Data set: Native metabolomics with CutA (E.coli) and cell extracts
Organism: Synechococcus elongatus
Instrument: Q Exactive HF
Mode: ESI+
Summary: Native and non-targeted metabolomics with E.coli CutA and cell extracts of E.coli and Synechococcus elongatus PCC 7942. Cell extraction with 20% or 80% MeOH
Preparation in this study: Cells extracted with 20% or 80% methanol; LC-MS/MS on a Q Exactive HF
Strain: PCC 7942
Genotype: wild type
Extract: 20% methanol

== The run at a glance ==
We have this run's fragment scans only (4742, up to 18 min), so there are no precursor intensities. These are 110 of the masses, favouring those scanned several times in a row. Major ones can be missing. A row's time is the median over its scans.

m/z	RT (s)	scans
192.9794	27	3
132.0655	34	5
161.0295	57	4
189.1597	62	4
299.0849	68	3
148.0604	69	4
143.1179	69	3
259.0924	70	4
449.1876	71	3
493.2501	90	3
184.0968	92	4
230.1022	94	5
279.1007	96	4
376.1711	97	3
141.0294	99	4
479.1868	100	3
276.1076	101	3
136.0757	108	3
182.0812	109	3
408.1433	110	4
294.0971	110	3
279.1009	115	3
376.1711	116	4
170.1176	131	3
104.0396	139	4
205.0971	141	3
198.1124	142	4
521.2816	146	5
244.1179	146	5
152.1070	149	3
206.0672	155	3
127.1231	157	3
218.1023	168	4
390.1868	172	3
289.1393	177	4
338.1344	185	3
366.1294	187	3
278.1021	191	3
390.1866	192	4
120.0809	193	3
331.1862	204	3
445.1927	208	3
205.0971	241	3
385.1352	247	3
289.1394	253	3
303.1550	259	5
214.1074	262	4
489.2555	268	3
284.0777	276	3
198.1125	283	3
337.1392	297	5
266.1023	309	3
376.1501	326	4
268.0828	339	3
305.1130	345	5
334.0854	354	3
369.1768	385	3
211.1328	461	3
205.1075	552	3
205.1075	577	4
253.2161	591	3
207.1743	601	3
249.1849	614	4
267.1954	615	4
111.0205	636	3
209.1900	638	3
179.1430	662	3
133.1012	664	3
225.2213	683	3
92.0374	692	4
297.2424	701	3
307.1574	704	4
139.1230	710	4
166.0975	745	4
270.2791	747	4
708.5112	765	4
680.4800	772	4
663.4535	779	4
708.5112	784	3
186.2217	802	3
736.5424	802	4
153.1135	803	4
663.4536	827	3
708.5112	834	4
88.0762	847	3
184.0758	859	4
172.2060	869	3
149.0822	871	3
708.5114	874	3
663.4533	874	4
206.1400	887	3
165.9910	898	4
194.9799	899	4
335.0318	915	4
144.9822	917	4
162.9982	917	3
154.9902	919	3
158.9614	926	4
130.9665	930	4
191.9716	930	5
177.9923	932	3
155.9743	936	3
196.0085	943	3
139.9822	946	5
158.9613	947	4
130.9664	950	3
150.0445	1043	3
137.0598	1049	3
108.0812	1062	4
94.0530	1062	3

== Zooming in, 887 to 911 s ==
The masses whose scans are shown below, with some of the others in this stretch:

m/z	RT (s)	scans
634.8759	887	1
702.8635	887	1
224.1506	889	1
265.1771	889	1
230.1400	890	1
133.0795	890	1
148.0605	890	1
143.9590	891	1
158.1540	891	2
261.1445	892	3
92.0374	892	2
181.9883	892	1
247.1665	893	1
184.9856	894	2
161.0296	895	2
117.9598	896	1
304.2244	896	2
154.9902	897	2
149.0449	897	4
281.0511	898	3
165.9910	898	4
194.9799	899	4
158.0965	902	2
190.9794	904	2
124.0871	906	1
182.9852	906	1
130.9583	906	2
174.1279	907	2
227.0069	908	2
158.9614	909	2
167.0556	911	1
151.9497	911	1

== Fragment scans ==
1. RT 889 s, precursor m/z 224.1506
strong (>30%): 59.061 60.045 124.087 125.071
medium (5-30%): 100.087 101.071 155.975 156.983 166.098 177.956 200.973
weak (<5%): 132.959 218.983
The ion is C10H18N5O+. Another ion of the same compound would help confirm this. (p = 0.98)

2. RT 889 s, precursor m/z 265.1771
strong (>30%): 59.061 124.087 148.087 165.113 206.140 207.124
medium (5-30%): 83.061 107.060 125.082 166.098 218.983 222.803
Low-mass fragments fit 166.098 C8H12N3O+, 165.113 C8H13N4+, 148.087 C8H10N3+, 125.082 C5H9N4+, 124.087 C6H10N3+.

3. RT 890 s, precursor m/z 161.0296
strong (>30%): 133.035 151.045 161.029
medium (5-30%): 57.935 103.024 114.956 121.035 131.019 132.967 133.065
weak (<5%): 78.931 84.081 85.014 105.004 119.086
Likely magnesium adduct ion: MgC4H9O5+. A better scan would help confirm this. (p = 0.92)

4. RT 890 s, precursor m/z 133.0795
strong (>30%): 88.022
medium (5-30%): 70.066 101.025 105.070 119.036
Losses from the precursor: C2H7N to 88.022. C5H13N2S+; most likely C5H12N2S as [M+H]+. No structure assigned. (p = 0.86).
Candidates for C5H12N2S [M+H]+, with the chance of each: Tetramethylthiourea, CN(C)C(=S)N(C)C: 7% | N,N'-Diethylthiourea, CCNC(=S)NCC: 6% | something else: 87%

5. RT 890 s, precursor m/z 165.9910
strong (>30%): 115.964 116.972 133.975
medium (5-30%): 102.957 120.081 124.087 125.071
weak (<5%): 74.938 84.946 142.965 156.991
Likely inorganic or metal-containing ion. (p = 0.80)

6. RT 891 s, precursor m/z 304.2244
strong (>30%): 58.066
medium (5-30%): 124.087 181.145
Peaks explained: 181.145 C9H17N4+, 124.087 C6H10N3+, 58.066 C3H8N+. C15H26N7+; most likely C15H25N7 as [M+H]+. No structure assigned. (p = 0.78)

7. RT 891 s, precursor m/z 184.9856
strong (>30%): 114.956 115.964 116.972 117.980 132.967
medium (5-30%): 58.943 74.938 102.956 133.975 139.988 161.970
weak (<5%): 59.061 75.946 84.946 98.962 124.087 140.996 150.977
Likely inorganic or metal-containing ion. (p = 0.80)

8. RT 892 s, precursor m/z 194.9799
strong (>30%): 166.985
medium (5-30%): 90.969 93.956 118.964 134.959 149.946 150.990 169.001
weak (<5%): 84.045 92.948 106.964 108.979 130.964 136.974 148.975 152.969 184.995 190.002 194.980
Likely inorganic or metal-containing ion. (p = 0.80)

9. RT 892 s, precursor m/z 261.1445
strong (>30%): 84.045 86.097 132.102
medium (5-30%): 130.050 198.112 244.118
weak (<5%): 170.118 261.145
Losses from the precursor: C5H7NO3 to 132.102. [M+H]+ of C11H20N2O5; a weak lead is 2-[[(4S)-4-amino-4-carboxybutanoyl]amino]hexanoic acid, CCCCC(NC(=O)CCC(N)C(=O)O)C(=O)O or something close to it. (p = 0.51) Likely class: Carboxylic acids and derivatives.

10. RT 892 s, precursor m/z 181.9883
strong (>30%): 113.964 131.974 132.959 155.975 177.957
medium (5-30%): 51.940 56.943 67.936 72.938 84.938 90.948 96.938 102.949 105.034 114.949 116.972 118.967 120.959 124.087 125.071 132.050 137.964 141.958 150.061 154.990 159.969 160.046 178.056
Likely inorganic or metal-containing ion. (p = 0.80)

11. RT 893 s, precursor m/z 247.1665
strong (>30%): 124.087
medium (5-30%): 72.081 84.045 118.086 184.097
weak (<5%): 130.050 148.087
The ion is C12H19N6+. Another ion of the same compound would help confirm this. (p = 0.92)

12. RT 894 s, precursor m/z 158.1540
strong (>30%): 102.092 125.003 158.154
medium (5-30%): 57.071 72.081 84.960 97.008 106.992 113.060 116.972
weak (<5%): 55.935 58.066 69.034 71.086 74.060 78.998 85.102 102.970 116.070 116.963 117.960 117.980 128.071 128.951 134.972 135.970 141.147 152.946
Losses from the precursor: C4H8 to 102.092. C9H20NO+; most likely C9H19NO as [M+H]+. No structure assigned.

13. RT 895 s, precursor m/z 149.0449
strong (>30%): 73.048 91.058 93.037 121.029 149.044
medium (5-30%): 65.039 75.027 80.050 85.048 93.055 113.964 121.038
Low-mass fragments fit 93.055 C3H9O3+, 80.050 C5H6N+.

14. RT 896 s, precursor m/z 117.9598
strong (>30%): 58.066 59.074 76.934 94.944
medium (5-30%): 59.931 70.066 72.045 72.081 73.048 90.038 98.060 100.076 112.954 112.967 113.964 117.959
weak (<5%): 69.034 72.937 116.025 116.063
No annotation.

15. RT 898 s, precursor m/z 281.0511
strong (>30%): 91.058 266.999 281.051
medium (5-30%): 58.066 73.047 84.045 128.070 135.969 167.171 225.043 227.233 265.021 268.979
Likely siloxane background ion. (p = 0.95)

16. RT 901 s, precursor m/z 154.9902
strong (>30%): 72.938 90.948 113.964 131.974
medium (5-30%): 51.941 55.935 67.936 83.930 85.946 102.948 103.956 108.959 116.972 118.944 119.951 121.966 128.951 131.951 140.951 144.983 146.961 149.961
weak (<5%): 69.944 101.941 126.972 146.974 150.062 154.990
Likely inorganic or metal-containing ion. (p = 0.80)

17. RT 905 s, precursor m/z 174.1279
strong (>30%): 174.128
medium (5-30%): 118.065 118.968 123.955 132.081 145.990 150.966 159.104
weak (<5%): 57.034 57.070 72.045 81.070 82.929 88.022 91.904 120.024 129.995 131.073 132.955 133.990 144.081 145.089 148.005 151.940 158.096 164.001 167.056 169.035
Losses from the precursor: C3H6 to 132.081, C4H8 to 118.065. C12H16N+; most likely C12H15N as [M+H]+. No structure assigned.

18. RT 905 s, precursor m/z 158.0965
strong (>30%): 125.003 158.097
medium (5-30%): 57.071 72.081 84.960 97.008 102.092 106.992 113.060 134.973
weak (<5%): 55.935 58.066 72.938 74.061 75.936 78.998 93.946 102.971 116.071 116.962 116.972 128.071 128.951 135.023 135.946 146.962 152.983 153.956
Low-mass fragments fit 58.066 C3H8N+.

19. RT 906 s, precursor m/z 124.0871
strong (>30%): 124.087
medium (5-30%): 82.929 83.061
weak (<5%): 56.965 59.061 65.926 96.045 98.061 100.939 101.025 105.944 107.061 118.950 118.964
Losses from the precursor: NH3 to 107.061. Assigned product ions: 107.061 C6H7N2+, 83.061 C4H7N2+. Tentative composition C6H10N3+.

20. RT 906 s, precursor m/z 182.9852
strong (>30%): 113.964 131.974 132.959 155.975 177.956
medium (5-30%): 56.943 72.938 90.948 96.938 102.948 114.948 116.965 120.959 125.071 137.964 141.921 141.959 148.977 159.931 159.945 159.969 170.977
Likely inorganic or metal-containing ion. (p = 0.80)

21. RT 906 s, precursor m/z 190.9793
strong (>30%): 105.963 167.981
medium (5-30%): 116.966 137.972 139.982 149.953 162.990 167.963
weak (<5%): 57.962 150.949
Likely inorganic or metal-containing ion. (p = 0.80)

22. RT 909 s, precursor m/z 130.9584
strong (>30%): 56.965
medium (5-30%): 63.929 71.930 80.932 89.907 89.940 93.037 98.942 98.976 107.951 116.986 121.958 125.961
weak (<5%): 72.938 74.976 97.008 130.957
Likely inorganic or metal-containing ion. (p = 0.80)

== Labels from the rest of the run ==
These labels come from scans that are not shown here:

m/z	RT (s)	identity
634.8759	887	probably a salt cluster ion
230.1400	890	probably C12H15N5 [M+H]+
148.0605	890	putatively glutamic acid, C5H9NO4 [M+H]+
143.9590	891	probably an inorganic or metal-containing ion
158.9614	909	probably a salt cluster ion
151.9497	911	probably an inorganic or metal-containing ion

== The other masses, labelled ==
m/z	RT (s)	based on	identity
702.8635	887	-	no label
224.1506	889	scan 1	probably C10H18N5O+
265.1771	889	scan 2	no label
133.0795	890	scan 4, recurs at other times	probably C5H12N2S [M+H]+ (perhaps background, or a peak's tail)
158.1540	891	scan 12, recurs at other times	probably C9H19NO [M+H]+ (perhaps background, or a peak's tail)
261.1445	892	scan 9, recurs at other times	tentatively 2-[[(4S)-4-amino-4-carboxybutanoyl]amino]hexanoic acid or an isomer, C11H20N2O5 [M+H]+ (perhaps background, or a peak's tail)
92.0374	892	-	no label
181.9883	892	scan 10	probably an inorganic or metal-containing ion
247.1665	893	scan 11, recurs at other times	probably C12H19N6+ (perhaps background, or a peak's tail)
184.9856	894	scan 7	probably an inorganic or metal-containing ion
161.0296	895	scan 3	probably a magnesium adduct ion
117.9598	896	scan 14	no label
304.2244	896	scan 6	probably C15H25N7 [M+H]+
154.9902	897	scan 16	probably an inorganic or metal-containing ion
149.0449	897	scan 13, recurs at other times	no label (perhaps background, or a peak's tail)
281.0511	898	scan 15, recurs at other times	probably a siloxane background ion (perhaps background, or a peak's tail)
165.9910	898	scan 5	probably an inorganic or metal-containing ion
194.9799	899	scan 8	probably an inorganic or metal-containing ion
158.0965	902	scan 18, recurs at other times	no label (perhaps background, or a peak's tail)
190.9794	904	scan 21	probably an inorganic or metal-containing ion
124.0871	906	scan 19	tentatively C6H10N3+
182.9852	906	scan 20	probably an inorganic or metal-containing ion
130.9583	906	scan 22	probably an inorganic or metal-containing ion
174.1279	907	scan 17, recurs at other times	probably C12H15N [M+H]+ (perhaps background, or a peak's tail)
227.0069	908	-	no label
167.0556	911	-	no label